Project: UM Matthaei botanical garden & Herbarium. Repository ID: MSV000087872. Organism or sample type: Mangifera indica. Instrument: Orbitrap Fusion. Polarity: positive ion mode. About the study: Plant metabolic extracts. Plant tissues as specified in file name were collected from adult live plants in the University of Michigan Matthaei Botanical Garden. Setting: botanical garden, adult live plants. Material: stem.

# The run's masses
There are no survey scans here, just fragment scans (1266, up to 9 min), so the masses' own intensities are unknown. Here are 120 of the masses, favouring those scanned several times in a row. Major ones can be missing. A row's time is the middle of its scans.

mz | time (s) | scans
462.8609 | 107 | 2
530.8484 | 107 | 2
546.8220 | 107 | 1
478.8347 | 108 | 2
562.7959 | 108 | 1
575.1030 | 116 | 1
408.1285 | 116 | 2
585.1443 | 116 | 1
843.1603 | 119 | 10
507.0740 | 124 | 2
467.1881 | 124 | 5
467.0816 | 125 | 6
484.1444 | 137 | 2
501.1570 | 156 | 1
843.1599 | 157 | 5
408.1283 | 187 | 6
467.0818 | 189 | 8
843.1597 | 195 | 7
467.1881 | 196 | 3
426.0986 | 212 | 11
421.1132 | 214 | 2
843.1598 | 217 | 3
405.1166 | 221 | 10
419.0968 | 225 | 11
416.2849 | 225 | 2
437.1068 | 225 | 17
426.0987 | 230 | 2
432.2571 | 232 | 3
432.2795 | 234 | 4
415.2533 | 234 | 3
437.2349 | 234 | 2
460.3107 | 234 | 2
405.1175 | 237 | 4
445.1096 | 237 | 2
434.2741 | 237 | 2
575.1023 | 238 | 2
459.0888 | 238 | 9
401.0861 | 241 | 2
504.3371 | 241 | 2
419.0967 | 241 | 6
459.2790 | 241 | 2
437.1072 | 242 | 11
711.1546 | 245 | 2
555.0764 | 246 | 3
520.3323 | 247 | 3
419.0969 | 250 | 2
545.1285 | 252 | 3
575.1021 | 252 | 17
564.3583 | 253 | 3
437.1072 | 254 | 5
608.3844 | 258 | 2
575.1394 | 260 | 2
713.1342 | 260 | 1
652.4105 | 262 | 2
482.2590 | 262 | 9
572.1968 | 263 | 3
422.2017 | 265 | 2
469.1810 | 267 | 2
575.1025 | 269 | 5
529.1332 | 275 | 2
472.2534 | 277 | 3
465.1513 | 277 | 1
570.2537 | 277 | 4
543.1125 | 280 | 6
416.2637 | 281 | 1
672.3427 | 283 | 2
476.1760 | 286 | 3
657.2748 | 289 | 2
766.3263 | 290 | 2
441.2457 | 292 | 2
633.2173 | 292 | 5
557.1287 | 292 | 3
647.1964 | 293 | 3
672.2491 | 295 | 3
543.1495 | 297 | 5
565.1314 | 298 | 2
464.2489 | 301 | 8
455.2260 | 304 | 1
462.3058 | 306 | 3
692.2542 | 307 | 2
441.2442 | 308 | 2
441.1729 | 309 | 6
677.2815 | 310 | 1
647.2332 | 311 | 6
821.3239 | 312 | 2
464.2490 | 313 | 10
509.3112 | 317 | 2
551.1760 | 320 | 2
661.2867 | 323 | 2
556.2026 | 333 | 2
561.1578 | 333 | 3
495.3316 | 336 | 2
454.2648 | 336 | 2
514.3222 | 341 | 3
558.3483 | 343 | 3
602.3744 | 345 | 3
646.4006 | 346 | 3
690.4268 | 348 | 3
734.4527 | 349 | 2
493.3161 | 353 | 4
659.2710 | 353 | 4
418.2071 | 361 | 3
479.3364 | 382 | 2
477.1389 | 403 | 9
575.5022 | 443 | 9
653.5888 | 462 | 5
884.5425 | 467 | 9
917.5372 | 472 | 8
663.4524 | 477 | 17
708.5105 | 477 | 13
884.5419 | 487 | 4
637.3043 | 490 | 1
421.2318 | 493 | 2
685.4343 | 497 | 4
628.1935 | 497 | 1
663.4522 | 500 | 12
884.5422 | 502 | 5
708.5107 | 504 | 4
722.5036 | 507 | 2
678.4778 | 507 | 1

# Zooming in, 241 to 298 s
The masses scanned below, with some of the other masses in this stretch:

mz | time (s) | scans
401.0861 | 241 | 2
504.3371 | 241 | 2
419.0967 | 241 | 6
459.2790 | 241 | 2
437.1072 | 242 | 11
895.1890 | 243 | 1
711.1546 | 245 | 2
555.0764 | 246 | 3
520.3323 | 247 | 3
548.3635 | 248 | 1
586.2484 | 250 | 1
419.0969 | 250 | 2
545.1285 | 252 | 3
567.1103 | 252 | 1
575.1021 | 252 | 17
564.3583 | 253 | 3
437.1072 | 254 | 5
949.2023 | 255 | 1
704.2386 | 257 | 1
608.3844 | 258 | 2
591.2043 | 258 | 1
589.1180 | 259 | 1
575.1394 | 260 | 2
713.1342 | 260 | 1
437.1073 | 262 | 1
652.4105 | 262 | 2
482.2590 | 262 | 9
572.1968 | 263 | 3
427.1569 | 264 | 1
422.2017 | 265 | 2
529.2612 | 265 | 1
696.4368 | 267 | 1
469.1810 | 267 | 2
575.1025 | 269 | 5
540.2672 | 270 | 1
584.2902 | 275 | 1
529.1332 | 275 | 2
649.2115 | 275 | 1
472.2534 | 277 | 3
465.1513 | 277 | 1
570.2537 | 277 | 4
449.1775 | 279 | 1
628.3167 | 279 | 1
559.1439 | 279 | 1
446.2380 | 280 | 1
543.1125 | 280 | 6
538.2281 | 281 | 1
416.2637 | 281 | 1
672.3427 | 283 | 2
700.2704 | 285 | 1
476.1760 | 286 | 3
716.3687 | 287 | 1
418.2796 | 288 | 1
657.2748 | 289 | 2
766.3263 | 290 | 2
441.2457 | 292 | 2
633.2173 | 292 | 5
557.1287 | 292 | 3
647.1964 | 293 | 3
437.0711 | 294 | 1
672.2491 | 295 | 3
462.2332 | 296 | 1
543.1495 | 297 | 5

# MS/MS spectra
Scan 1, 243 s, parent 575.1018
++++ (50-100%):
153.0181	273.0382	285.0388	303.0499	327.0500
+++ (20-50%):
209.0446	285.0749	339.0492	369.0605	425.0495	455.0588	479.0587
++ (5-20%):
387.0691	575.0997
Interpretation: Likely formula C26H22O15 ([M+H]+, ion C26H23O15+). Confidence 0.99.
Chance of each structure for C26H22O15 [M+H]+: 0.48 O=C(OC1C(c2c(O)cc3oc4cc(O)c(O)cc4c(=O)c3c2O)OC(CO)C(O)C1O)c1cc(O)c(O)c(O)c1 | 0.08 O=C(OC1C(c2c(O)cc(O)c3c(=O)c4cc(O)c(O)cc4oc23)OC(CO)C(O)C1O)c1cc(O)c(O)c(O)c1 | 0.44 none of these
Peak assignments: 575.0997 C26H23O15+ precursor | 425.0495 C21H13O10+ | 369.0605 C19H13O8+ | 339.0492 C18H11O7+ | 327.0500 C17H11O7+ | 303.0499 C15H11O7+ | 285.0749 C16H13O5+ | 285.0388 C15H9O6+ | 209.0446 C10H9O5+ | 153.0181 C7H5O4+

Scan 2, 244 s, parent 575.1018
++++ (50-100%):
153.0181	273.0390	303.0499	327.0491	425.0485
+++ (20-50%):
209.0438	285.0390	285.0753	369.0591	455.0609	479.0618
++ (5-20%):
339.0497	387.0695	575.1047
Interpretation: Likely formula C26H22O15 ([M+H]+, ion C26H23O15+). Confidence 0.99.
Chance of each structure for C26H22O15 [M+H]+: 0.48 O=C(OC1C(c2c(O)cc3oc4cc(O)c(O)cc4c(=O)c3c2O)OC(CO)C(O)C1O)c1cc(O)c(O)c(O)c1 | 0.08 O=C(OC1C(c2c(O)cc(O)c3c(=O)c4cc(O)c(O)cc4oc23)OC(CO)C(O)C1O)c1cc(O)c(O)c(O)c1 | 0.44 none of these
Peak assignments: 575.1047 C26H23O15+ precursor | 479.0618 C24H15O11+ | 455.0609 C22H15O11+ | 339.0497 C18H11O7+ | 327.0491 C17H11O7+ | 303.0499 C15H11O7+ | 285.0753 C16H13O5+ | 285.0390 C15H9O6+ | 273.0390 C14H9O6+ | 209.0438 C10H9O5+ | 153.0181 C7H5O4+

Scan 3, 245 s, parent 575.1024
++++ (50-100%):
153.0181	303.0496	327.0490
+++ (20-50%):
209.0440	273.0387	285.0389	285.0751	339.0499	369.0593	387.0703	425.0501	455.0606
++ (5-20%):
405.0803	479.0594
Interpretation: Likely formula C26H22O15 ([M+H]+, ion C26H23O15+). Confidence 0.99.
Chance of each structure for C26H22O15 [M+H]+: 0.48 O=C(OC1C(c2c(O)cc3oc4cc(O)c(O)cc4c(=O)c3c2O)OC(CO)C(O)C1O)c1cc(O)c(O)c(O)c1 | 0.08 O=C(OC1C(c2c(O)cc(O)c3c(=O)c4cc(O)c(O)cc4oc23)OC(CO)C(O)C1O)c1cc(O)c(O)c(O)c1 | 0.44 none of these
Peak assignments: 479.0594 C24H15O11+ | 455.0606 C22H15O11+ | 425.0501 C21H13O10+ | 405.0803 C19H17O10+ | 387.0703 C19H15O9+ | 369.0593 C19H13O8+ | 339.0499 C18H11O7+ | 327.0490 C17H11O7+ | 303.0496 C15H11O7+ | 285.0751 C16H13O5+ | 285.0389 C15H9O6+ | 273.0387 C14H9O6+ | 209.0440 C10H9O5+ | 153.0181 C7H5O4+

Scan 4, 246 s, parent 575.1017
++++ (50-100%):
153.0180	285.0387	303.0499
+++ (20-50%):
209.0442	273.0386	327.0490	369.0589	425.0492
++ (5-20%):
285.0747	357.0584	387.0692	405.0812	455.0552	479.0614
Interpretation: Likely formula C26H22O15 ([M+H]+, ion C26H23O15+). Confidence 0.99.
Chance of each structure for C26H22O15 [M+H]+: 0.48 O=C(OC1C(c2c(O)cc3oc4cc(O)c(O)cc4c(=O)c3c2O)OC(CO)C(O)C1O)c1cc(O)c(O)c(O)c1 | 0.08 O=C(OC1C(c2c(O)cc(O)c3c(=O)c4cc(O)c(O)cc4oc23)OC(CO)C(O)C1O)c1cc(O)c(O)c(O)c1 | 0.44 none of these
Peak assignments: 479.0614 C24H15O11+ | 425.0492 C21H13O10+ | 405.0812 C19H17O10+ | 327.0490 C17H11O7+ | 303.0499 C15H11O7+ | 285.0387 C15H9O6+ | 273.0386 C14H9O6+ | 209.0442 C10H9O5+ | 153.0180 C7H5O4+

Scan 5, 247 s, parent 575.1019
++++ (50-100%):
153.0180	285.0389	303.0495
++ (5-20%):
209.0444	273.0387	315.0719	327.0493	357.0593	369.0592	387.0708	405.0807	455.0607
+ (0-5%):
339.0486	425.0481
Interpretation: Likely formula C26H22O15 ([M+H]+, ion C26H23O15+). Confidence 0.98.
Chance of each structure for C26H22O15 [M+H]+: 0.48 O=C(OC1C(c2c(O)cc3oc4cc(O)c(O)cc4c(=O)c3c2O)OC(CO)C(O)C1O)c1cc(O)c(O)c(O)c1 | 0.08 O=C(OC1C(c2c(O)cc(O)c3c(=O)c4cc(O)c(O)cc4oc23)OC(CO)C(O)C1O)c1cc(O)c(O)c(O)c1 | 0.44 none of these
Peak assignments: 455.0607 C22H15O11+ | 405.0807 C19H17O10+ | 387.0708 C19H15O9+ | 369.0592 C19H13O8+ | 357.0593 C18H13O8+ | 327.0493 C17H11O7+ | 315.0719 C13H15O9+ | 303.0495 C15H11O7+ | 285.0389 C15H9O6+ | 273.0387 C14H9O6+ | 209.0444 C10H9O5+ | 153.0180 C7H5O4+

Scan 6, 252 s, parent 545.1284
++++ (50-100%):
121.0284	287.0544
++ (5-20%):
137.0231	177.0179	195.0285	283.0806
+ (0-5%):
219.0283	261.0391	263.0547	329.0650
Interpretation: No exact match. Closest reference: 3-[2-O-(4-Hydroxybenzoyl)-beta-D-glucopyranosyl]-2,4,4',6-tetrahydroxybenzophenone, O=C(OC1C(c2c(O)cc(O)c(C(=O)c3ccc(O)cc3)c2O)OC(CO)C(O)C1O)c1ccc(O)cc1 ([M+H]+ 529.1341), shifted by +15.9949 (+O). Ion C26H25O13+, neutral C26H24O13. Suggests an extra oxygen (hydroxylated or oxidized form).
Peak assignments: 329.0650 C17H13O7+ | 287.0544 C15H11O6+ | 283.0806 C13H15O7+ | 263.0547 C13H11O6+ | 261.0391 C13H9O6+ | 219.0283 C11H7O5+ | 195.0285 C9H7O5+ | 177.0179 C9H5O4+ | 137.0231 C7H5O3+ | 121.0284 C7H5O2+

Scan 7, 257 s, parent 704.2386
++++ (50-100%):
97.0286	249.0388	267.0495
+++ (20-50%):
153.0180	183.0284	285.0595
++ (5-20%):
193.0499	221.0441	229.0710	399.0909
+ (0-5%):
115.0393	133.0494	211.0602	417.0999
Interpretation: Best ion formula, uncertain: C30H42NO18+. Confidence 0.75.
Peak assignments: 399.0909 C17H19O11+ | 285.0595 C12H13O8+ | 267.0495 C12H11O7+ | 249.0388 C12H9O6+ | 229.0710 C10H13O6+ | 221.0441 C11H9O5+ | 193.0499 C10H9O4+ | 183.0284 C8H7O5+ | 153.0180 C7H5O4+ | 97.0286 C5H5O2+

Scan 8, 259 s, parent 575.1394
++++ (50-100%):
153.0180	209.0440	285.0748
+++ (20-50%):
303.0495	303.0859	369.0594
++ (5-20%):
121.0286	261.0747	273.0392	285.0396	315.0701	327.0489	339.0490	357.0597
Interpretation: Likely formula C27H26O14 ([M+H]+, ion C27H27O14+). Confidence 0.98.
Chance of each structure for C27H26O14 [M+H]+: 0.45 COc1cc(O)c(C(=O)c2ccc(O)cc2)c(O)c1C1OC(CO)C(O)C(O)C1OC(=O)c1cc(O)c(O)c(O)c1 | 0.55 none of these
Peak assignments: 369.0594 C19H13O8+ | 357.0597 C18H13O8+ | 339.0490 C18H11O7+ | 327.0489 C17H11O7+ | 315.0701 C13H15O9+ | 303.0859 C16H15O6+ | 303.0495 C15H11O7+ | 285.0748 C16H13O5+ | 285.0396 C15H9O6+ | 273.0392 C14H9O6+ | 209.0440 C10H9O5+ | 153.0180 C7H5O4+ | 121.0286 C7H5O2+

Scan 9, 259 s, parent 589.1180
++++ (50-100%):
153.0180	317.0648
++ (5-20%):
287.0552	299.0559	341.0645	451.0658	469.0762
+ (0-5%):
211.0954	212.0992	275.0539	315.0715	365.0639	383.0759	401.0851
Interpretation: Likely formula C27H24O15 ([M+H]+, ion C27H25O15+). Confidence 1.00. Likely class: Benzopyrans.
Chance of each structure for C27H24O15 [M+H]+: 0.11 COc1cc2c(=O)c3c(O)c(C4OC(CO)C(O)C(O)C4OC(=O)c4cc(O)c(O)c(O)c4)c(O)cc3oc2cc1O (in silico) | 0.06 COc1cc2oc3cc(O)c(O)cc3c(=O)c2c(O)c1C1OC(CO)C(O)C(O)C1OC(=O)c1cc(O)c(O)c(O)c1 (in silico) | 0.03 COc1c(C2OC(CO)C(O)C(O)C2OC(=O)c2cc(O)c(O)c(O)c2)c(O)cc2oc3cc(O)c(O)cc3c(=O)c12 (in silico) | 0.80 none of these
Peak assignments: 469.0762 C23H17O11+ | 451.0658 C23H15O10+ | 383.0759 C20H15O8+ | 341.0645 C18H13O7+ | 317.0648 C16H13O7+ | 315.0715 C13H15O9+ | 299.0559 C16H11O6+ | 287.0552 C15H11O6+ | 153.0180 C7H5O4+

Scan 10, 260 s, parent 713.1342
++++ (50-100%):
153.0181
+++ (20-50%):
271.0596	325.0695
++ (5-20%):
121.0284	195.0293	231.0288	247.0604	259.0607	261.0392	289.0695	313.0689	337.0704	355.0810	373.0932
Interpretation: [M+H]+ of C33H28O18; a weak lead is O=C(OC1C(c2c(O)cc(O)c(C(=O)c3ccc(O)cc3)c2O)OC(CO)C(O)C1OC(=O)c1cc(O)c(O)c(O)c1)c1cc(O)c(O)c(O)c1 or something close to it. Confidence 0.52. Likely class: Organooxygen compounds.
Peak assignments: 355.0810 C19H15O7+ | 337.0704 C19H13O6+ | 325.0695 C18H13O6+ | 271.0596 C15H11O5+ | 261.0392 C13H9O6+ | 259.0607 C14H11O5+ | 247.0604 C13H11O5+ | 231.0288 C12H7O5+ | 195.0293 C9H7O5+ | 153.0181 C7H5O4+ | 121.0284 C7H5O2+

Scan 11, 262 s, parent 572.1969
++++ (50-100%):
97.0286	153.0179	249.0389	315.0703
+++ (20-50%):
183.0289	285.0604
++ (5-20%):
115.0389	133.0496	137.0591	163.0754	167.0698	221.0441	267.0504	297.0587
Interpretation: Likely formula C25H30O14 ([M+NH4]+, ion C25H34NO14+). Confidence 0.95.
Peak assignments: 315.0703 C13H15O9+ | 285.0604 C12H13O8+ | 267.0504 C12H11O7+ | 249.0389 C12H9O6+ | 221.0441 C11H9O5+ | 183.0289 C8H7O5+ | 167.0698 C9H11O3+ | 163.0754 C10H11O2+ | 153.0179 C7H5O4+ | 137.0591 C8H9O2+ | 133.0496 C5H9O4+ | 115.0389 C5H7O3+ | 97.0286 C5H5O2+

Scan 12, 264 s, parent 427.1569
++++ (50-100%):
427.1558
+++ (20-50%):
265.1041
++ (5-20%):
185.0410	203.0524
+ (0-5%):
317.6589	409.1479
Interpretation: Likely formula C18H28O10 ([M+Na]+, ion C18H28NaO10+). Confidence 0.99.
Chance of each structure for C18H28O10 [M+Na]+: 0.10 CC(=CC=CCC(C)C(CC(=O)O)OC1OC(CO)C(O)C(O)C1O)C(=O)O | 0.04 COc1cc(C(O)C(C)OC2OC(CO)C(O)C(O)C2O)cc(OC)c1OC | 0.86 none of these
Peak assignments: 427.1558 C18H28NaO10+ precursor | 409.1479 C18H26NaO9+ (H2O lost) | 265.1041 C12H18NaO5+ | 203.0524 C6H12NaO6+ | 185.0410 C6H10NaO5+

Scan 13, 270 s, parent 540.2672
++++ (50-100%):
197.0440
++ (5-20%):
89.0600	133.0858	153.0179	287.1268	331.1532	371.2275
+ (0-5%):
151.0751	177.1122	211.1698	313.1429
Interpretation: Ranked ion formulas (unconfirmed): C27H39N3NaO7+ 0.12. Small ions: 133.0858 C6H13O3+, 89.0600 C4H9O2+.

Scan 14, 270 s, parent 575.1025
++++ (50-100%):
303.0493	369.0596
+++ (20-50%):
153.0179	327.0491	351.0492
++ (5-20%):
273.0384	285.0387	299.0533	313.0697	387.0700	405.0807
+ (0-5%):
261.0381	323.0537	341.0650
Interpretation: Likely formula C26H22O15 ([M+H]+, ion C26H23O15+). Confidence 0.98.
Chance of each structure for C26H22O15 [M+H]+: 0.48 O=C(OC1C(c2c(O)cc3oc4cc(O)c(O)cc4c(=O)c3c2O)OC(CO)C(O)C1O)c1cc(O)c(O)c(O)c1 | 0.08 O=C(OC1C(c2c(O)cc(O)c3c(=O)c4cc(O)c(O)cc4oc23)OC(CO)C(O)C1O)c1cc(O)c(O)c(O)c1 | 0.44 none of these
Peak assignments: 405.0807 C19H17O10+ | 387.0700 C19H15O9+ | 369.0596 C19H13O8+ | 351.0492 C19H11O7+ | 327.0491 C17H11O7+ | 313.0697 C17H13O6+ | 303.0493 C15H11O7+ | 285.0387 C15H9O6+ | 273.0384 C14H9O6+ | 153.0179 C7H5O4+

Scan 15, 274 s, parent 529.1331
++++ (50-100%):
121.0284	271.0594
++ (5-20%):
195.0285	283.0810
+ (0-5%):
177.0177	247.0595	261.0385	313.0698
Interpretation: [M+H]+, C26H24O12, c1cc(O)ccc1C(=O)OC1C(c2c(O)cc(O)c(C(=O)c3ccc(O)cc3)c2O)OC(CO)C(O)C1O, 3-[2-O-(4-Hydroxybenzoyl)-beta-D-glucopyranosyl]-2,4,4',6-tetrahydroxybenzophenone [level 2].
Peak assignments: 313.0698 C17H13O6+ | 283.0810 C13H15O7+ (piece *C1OC(CO)C(O)C(O)C1OC(=O)c1ccc(O)cc1) | 271.0594 C15H11O5+ | 261.0385 C13H9O6+ | 247.0595 C13H11O5+ (piece *c1c(O)cc(O)c(C(=O)c2ccc(O)cc2)c1O) | 195.0285 C9H7O5+ | 177.0177 C9H5O4+ | 121.0284 C7H5O2+ (piece *C(=O)c1ccc(O)cc1)

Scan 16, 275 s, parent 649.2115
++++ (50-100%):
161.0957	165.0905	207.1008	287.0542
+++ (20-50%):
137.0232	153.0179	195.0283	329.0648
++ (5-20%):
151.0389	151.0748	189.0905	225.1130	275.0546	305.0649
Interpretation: Level 4: C31H36O15 | [M+H]+.
Peak assignments: 329.0648 C17H13O7+ | 305.0649 C15H13O7+ | 287.0542 C15H11O6+ | 275.0546 C14H11O6+ | 225.1130 C12H17O4+ | 207.1008 C12H15O3+ | 195.0283 C9H7O5+ | 189.0905 C12H13O2+ | 165.0905 C10H13O2+ | 161.0957 C11H13O+ | 153.0179 C7H5O4+ | 151.0748 C9H11O2+ | 151.0389 C8H7O3+ | 137.0232 C7H5O3+

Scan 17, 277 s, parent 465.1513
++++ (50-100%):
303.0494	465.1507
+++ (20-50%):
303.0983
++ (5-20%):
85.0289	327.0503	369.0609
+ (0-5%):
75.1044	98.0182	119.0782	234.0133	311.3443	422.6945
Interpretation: Best ion formula, uncertain: C24H26NaO8+. Confidence 0.53.
Peak assignments: 465.1507 C24H26NaO8+ precursor | 327.0503 C17H11O7+ | 303.0983 C18H16NaO3+ | 303.0494 C15H11O7+ | 85.0289 C4H5O2+

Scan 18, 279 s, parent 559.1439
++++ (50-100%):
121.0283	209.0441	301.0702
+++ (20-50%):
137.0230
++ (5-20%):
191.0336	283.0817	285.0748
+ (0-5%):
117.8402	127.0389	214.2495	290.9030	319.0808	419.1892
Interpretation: Best ion formula, uncertain: C27H27O13+. Confidence 0.79.
Peak assignments: 301.0702 C16H13O6+ | 285.0748 C16H13O5+ | 283.0817 C13H15O7+ | 209.0441 C10H9O5+ | 191.0336 C10H7O4+ | 137.0230 C7H5O3+ | 121.0283 C7H5O2+

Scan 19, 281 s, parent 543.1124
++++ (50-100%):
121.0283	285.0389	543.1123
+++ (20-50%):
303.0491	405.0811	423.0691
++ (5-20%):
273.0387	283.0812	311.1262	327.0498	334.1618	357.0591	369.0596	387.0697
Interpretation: Likely formula C26H22O13 ([M+H]+, ion C26H23O13+). Confidence 0.97.
Chance of each structure for C26H22O13 [M+H]+: 0.44 muraxanthone, O=C(OC1C(c2c(O)cc3oc4cc(O)c(O)cc4c(=O)c3c2O)OC(CO)C(O)C1O)c1ccc(O)cc1 | 0.56 none of these
Peak assignments: 543.1123 C26H23O13+ precursor | 405.0811 C19H17O10+ | 387.0697 C19H15O9+ | 369.0596 C19H13O8+ | 327.0498 C17H11O7+ | 303.0491 C15H11O7+ | 285.0389 C15H9O6+ | 283.0812 C13H15O7+ | 273.0387 C14H9O6+ | 121.0283 C7H5O2+

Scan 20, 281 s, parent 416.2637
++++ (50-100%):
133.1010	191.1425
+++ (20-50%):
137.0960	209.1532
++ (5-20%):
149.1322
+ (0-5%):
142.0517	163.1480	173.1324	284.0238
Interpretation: Likely formula C21H34O7 ([M+NH4]+, ion C21H38NO7+). Confidence 0.74.
Peak assignments: 209.1532 C13H21O2+ | 191.1425 C13H19O+ | 173.1324 C13H17+ | 163.1480 C12H19+ | 149.1322 C11H17+ | 137.0960 C9H13O+ | 133.1010 C10H13+

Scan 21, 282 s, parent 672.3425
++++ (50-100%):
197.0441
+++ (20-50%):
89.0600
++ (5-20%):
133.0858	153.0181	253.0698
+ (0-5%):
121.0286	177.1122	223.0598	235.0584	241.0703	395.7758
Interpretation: Small ions: 133.0858 C6H13O3+, 89.0600 C4H9O2+. Possible markers: 133.0858 (polyethylene glycol unit), 89.0600 (polyethylene glycol unit).

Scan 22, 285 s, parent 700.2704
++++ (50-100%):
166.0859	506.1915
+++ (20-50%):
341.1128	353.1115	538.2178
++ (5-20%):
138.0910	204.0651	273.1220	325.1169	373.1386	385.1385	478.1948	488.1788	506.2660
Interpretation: Best ion formula, uncertain: C34H42N3O13+. Confidence 0.73.
Peak assignments: 538.2178 C28H32N3O8+ | 506.2660 C29H36N3O5+ | 506.1915 C27H28N3O7+ | 488.1788 C24H28N2O9+• | 385.1385 C20H21N2O6+ | 373.1386 C19H21N2O6+ | 353.1115 C16H19NO8+• | 341.1128 C18H17N2O5+ | 204.0651 C11H10NO3+ | 166.0859 C9H12NO2+ | 138.0910 C8H12NO+

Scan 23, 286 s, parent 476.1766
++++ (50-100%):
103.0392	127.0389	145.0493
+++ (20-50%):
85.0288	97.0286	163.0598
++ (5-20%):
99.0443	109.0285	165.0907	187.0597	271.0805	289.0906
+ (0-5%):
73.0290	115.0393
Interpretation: Level 3: related to the [M+NH4]+ ion of a known compound, COC(=O)c1ccccc1OC1OC(CO)C(O)C(O)C1OC1OC(C)C(O)C(O)C1O, with -H2 (-2.0157 Da). That gives C20H26O12 ([M+NH4]+). The link is tentative.
Peak assignments: 271.0805 C12H15O7+ | 163.0598 C6H11O5+ | 145.0493 C6H9O4+ | 127.0389 C6H7O3+ | 109.0285 C6H5O2+ | 103.0392 C4H7O3+ | 97.0286 C5H5O2+ | 85.0288 C4H5O2+ | 73.0290 C3H5O2+

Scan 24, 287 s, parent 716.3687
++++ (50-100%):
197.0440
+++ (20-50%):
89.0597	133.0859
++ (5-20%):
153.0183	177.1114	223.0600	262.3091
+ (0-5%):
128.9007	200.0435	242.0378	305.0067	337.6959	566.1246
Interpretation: Small ions: 133.0859 C6H13O3+, 89.0597 C4H9O2+. Possible markers: 133.0859 (polyethylene glycol unit), 89.0597 (polyethylene glycol unit).

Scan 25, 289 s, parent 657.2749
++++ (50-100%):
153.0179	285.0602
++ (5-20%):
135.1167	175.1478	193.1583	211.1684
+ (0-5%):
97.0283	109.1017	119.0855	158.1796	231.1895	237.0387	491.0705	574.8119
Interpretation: Likely formula C31H44O15 ([M+H]+, ion C31H45O15+). Confidence 0.72.
Peak assignments: 285.0602 C12H13O8+ | 211.1684 C13H23O2+ | 193.1583 C13H21O+ | 175.1478 C13H19+ | 153.0179 C7H5O4+ | 135.1167 C10H15+ | 109.1017 C8H13+

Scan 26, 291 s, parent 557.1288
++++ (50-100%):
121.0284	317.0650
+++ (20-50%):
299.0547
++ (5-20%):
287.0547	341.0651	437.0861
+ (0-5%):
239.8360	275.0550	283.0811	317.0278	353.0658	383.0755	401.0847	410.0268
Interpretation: Likely formula C27H24O13 ([M+H]+, ion C27H25O13+). Confidence 1.00. Likely class: Benzopyrans.
Chance of each structure for C27H24O13 [M+H]+: 0.17 COc1cc2c(=O)c3c(O)c(C4OC(CO)C(O)C(O)C4OC(=O)c4ccc(O)cc4)c(O)cc3oc2cc1O (in silico) | 0.83 none of these
Peak assignments: 437.0861 C23H17O9+ | 341.0651 C18H13O7+ | 317.0650 C16H13O7+ | 299.0547 C16H11O6+ | 287.0547 C15H11O6+ | 283.0811 C13H15O7+ | 121.0284 C7H5O2+

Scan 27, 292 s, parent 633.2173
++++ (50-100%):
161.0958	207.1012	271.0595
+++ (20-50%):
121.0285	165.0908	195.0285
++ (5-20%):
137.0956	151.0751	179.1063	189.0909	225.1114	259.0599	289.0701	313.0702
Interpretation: Ion formula C31H37O14+; adduct and structure open. Confidence 0.97. Likely class: Organooxygen compounds.
Peak assignments: 313.0702 C17H13O6+ | 289.0701 C15H13O6+ | 271.0595 C15H11O5+ | 259.0599 C14H11O5+ | 225.1114 C12H17O4+ | 207.1012 C12H15O3+ | 195.0285 C9H7O5+ | 189.0909 C12H13O2+ | 179.1063 C11H15O2+ | 165.0908 C10H13O2+ | 161.0958 C11H13O+ | 151.0751 C9H11O2+ | 137.0956 C9H13O+ | 121.0285 C7H5O2+

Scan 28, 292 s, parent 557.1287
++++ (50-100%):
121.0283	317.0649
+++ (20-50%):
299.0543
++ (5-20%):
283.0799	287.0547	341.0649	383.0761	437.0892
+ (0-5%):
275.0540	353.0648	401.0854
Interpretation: Level 3: related to the [M+H]+ ion of 3-[2-O-(4-Hydroxybenzoyl)-beta-D-glucopyranosyl]-2,4,4',6-tetrahydroxybenzophenone, O=C(OC1C(c2c(O)cc(O)c(C(=O)c3ccc(O)cc3)c2O)OC(CO)C(O)C1O)c1ccc(O)cc1, with +CO (+27.9949 Da). Likely C27H24O13, observed as [M+H]+. The link is tentative.
Peak assignments: 401.0854 C20H17O9+ | 383.0761 C20H15O8+ | 353.0648 C19H13O7+ | 341.0649 C18H13O7+ | 317.0649 C16H13O7+ | 299.0543 C16H11O6+ | 287.0547 C15H11O6+ | 121.0283 C7H5O2+

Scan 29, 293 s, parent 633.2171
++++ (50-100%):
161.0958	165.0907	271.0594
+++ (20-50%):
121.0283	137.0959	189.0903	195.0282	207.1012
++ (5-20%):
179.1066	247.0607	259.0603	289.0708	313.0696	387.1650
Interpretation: Ion formula C31H37O14+; adduct and structure open. Confidence 0.97.
Peak assignments: 387.1650 C18H27O9+ | 313.0696 C17H13O6+ | 289.0708 C15H13O6+ | 271.0594 C15H11O5+ | 259.0603 C14H11O5+ | 247.0607 C13H11O5+ | 207.1012 C12H15O3+ | 195.0282 C9H7O5+ | 189.0903 C12H13O2+ | 179.1066 C11H15O2+ | 165.0907 C10H13O2+ | 161.0958 C11H13O+ | 137.0959 C9H13O+ | 121.0283 C7H5O2+

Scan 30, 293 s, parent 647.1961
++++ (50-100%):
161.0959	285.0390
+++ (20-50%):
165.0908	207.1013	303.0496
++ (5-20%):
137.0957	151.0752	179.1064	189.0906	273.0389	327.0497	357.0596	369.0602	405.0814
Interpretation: Likely formula C31H34O15 ([M+H]+, ion C31H35O15+). Confidence 0.94.
Peak assignments: 405.0814 C19H17O10+ | 369.0602 C19H13O8+ | 357.0596 C18H13O8+ | 327.0497 C17H11O7+ | 303.0496 C15H11O7+ | 285.0390 C15H9O6+ | 273.0389 C14H9O6+ | 207.1013 C12H15O3+ | 189.0906 C12H13O2+ | 179.1064 C11H15O2+ | 165.0908 C10H13O2+ | 161.0959 C11H13O+ | 151.0752 C9H11O2+ | 137.0957 C9H13O+

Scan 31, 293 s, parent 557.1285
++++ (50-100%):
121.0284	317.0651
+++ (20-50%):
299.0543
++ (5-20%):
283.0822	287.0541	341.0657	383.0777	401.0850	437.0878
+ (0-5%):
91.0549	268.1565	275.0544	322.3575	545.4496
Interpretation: Likely formula C27H24O13 ([M+H]+, ion C27H25O13+). Confidence 1.00. Likely class: Benzopyrans.
Chance of each structure for C27H24O13 [M+H]+: 0.17 COc1cc2c(=O)c3c(O)c(C4OC(CO)C(O)C(O)C4OC(=O)c4ccc(O)cc4)c(O)cc3oc2cc1O (in silico) | 0.83 none of these
Peak assignments: 437.0878 C23H17O9+ | 341.0657 C18H13O7+ | 317.0651 C16H13O7+ | 299.0543 C16H11O6+ | 287.0541 C15H11O6+ | 283.0822 C13H15O7+ | 121.0284 C7H5O2+

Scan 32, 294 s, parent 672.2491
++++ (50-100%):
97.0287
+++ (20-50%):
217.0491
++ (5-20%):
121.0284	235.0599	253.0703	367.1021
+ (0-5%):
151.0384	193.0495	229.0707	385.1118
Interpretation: Likely formula C30H38O16 ([M+NH4]+, ion C30H42NO16+). Confidence 0.98.
Peak assignments: 367.1021 C17H19O9+ | 253.0703 C12H13O6+ | 235.0599 C12H11O5+ | 217.0491 C12H9O4+ | 121.0284 C7H5O2+ | 97.0287 C5H5O2+

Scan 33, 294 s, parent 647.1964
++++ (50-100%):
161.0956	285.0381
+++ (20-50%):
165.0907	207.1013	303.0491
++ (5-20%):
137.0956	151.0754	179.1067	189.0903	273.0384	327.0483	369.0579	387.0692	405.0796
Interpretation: Likely formula C31H34O15 ([M+H]+, ion C31H35O15+). Confidence 0.94.
Peak assignments: 303.0491 C15H11O7+ | 273.0384 C14H9O6+ | 207.1013 C12H15O3+ | 189.0903 C12H13O2+ | 179.1067 C11H15O2+ | 165.0907 C10H13O2+ | 161.0956 C11H13O+ | 151.0754 C9H11O2+ | 137.0956 C9H13O+

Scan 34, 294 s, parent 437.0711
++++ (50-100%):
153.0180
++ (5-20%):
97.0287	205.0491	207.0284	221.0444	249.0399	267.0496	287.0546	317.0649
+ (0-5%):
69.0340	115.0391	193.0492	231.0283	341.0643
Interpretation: Best ion formula, uncertain: C19H17O12+. Confidence 0.80.
Peak assignments: 317.0649 C16H13O7+ | 287.0546 C15H11O6+ | 267.0496 C12H11O7+ | 249.0399 C12H9O6+ | 231.0283 C12H7O5+ | 221.0444 C11H9O5+ | 207.0284 C10H7O5+ | 205.0491 C11H9O4+ | 153.0180 C7H5O4+ | 97.0287 C5H5O2+

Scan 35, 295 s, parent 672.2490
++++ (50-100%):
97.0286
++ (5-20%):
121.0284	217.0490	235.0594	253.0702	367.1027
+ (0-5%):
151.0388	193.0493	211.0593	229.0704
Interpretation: Likely formula C30H38O16 ([M+NH4]+, ion C30H42NO16+). Confidence 0.98.
Peak assignments: 367.1027 C17H19O9+ | 253.0702 C12H13O6+ | 235.0594 C12H11O5+ | 217.0490 C12H9O4+ | 121.0284 C7H5O2+ | 97.0286 C5H5O2+

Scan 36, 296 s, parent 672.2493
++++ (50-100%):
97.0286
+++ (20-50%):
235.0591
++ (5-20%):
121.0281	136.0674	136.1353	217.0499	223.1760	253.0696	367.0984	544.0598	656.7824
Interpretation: Likely formula C30H38O16 ([M+NH4]+, ion C30H42NO16+). Confidence 0.97. Likely class: Organooxygen compounds.
Peak assignments: 235.0591 C12H11O5+ | 217.0499 C12H9O4+ | 121.0281 C7H5O2+ | 97.0286 C5H5O2+

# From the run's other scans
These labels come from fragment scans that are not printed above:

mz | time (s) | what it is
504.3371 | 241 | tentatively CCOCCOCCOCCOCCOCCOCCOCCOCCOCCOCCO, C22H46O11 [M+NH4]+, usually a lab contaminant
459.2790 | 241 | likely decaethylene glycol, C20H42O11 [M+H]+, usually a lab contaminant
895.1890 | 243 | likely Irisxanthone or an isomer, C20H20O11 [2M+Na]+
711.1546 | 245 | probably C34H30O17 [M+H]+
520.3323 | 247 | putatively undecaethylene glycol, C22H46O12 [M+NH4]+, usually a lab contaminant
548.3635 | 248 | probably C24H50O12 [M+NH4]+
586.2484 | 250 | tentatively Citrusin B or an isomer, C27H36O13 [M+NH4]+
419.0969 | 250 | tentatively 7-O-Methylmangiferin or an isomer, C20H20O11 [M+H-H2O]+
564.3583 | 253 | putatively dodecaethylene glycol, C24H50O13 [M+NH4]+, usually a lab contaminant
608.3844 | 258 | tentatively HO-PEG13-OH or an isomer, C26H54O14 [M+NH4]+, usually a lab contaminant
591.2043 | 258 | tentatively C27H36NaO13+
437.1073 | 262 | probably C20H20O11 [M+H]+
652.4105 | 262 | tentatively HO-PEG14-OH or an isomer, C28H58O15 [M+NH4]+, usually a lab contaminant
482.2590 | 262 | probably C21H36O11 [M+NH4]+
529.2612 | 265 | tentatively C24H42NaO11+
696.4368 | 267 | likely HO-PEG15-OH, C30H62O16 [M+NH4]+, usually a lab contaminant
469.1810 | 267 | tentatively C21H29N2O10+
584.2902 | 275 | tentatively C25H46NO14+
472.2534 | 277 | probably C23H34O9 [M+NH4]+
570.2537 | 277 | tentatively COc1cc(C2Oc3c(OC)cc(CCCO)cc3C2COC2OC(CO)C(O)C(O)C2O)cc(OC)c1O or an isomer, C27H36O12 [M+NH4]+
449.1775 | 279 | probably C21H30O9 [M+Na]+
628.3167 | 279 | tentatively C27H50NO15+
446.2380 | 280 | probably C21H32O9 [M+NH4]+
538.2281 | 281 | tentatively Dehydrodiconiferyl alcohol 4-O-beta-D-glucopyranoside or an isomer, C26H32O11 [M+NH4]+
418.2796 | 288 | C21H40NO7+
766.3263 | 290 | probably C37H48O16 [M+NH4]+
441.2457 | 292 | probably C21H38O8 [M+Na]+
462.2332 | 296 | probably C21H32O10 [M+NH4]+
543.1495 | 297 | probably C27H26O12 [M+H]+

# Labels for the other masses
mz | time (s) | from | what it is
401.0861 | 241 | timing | probably [M+H-2H2O]+ of the molecule that gives 895.1890 (likely Irisxanthone or an isomer)
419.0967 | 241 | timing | probably [M+H-H2O]+ of the molecule that gives 895.1890 (likely Irisxanthone or an isomer)
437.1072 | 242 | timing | probably [M+H]+ of the molecule that gives 895.1890 (likely Irisxanthone or an isomer)
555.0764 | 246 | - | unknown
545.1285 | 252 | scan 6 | probably C26H24O13 [M+H]+
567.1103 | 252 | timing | probably [M+Na]+ of the molecule that gives 545.1285 (C26H24O13)
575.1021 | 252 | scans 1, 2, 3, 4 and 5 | probably C26H22O15 [M+H]+
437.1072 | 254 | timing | probably [M+H]+ of the molecule that gives 419.0969 (tentatively 7-O-Methylmangiferin or an isomer)
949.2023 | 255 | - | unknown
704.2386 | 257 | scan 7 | tentatively C30H42NO18+
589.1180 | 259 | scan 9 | probably C27H24O15 [M+H]+
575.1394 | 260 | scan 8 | probably C27H26O14 [M+H]+
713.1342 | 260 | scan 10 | tentatively O=C(OC1C(c2c(O)cc(O)c(C(=O)c3ccc(O)cc3)c2O)OC(CO)C(O)C1OC(=O)c1cc(O)c(O)c(O)c1)c1cc(O)c(O)c(O)c1 or an isomer, C33H28O18 [M+H]+
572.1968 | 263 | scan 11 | probably C25H30O14 [M+NH4]+
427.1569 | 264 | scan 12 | probably C18H28O10 [M+Na]+
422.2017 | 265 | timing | probably [M+NH4]+ of the molecule that gives 427.1569 (C18H28O10)
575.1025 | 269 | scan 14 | probably C26H22O15 [M+H]+
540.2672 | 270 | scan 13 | unknown
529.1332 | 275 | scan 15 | putatively 3-[2-O-(4-Hydroxybenzoyl)-beta-D-glucopyranosyl]-2,4,4',6-tetrahydroxybenzophenone, C26H24O12 [M+H]+
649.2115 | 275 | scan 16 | probably C31H36O15 [M+H]+
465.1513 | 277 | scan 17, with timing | tentatively C24H26NaO8+, though it may just be [M+K]+ of the molecule that gives 449.1775 (C21H30O9)
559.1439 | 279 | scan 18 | tentatively C27H27O13+
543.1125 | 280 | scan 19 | probably C26H22O13 [M+H]+
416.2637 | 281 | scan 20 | probably C21H34O7 [M+NH4]+
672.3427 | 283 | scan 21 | unknown
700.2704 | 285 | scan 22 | tentatively C34H42N3O13+
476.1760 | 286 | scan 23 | probably C20H26O12 [M+NH4]+
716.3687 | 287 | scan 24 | unknown
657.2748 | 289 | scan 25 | probably C31H44O15 [M+H]+
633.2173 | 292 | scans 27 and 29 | C31H37O14+
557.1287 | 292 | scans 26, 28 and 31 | probably C27H24O13 [M+H]+
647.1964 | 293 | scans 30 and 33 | probably C31H34O15 [M+H]+
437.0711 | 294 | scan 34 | tentatively C19H17O12+
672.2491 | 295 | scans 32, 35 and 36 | probably C30H38O16 [M+NH4]+

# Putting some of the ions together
- At 243 s, 4 masses probably come from one molecule, likely Irisxanthone or an isomer (C20H20O11): 895.1890 [2M+Na]+, 437.1072 [M+H]+, 419.0967 [M+H-H2O]+ and 401.0861 [M+H-2H2O]+.
- At 250 s, 2 masses probably come from one molecule, tentatively 7-O-Methylmangiferin or an isomer (C20H20O11): 419.0969 [M+H-H2O]+ and 437.1072 [M+H]+.
- At 252 s, 2 masses probably come from one molecule, C26H24O13: 545.1285 [M+H]+ and 567.1103 [M+Na]+.
- At 264 s, 2 masses probably come from one molecule, C18H28O10: 427.1569 [M+Na]+ and 422.2017 [M+NH4]+.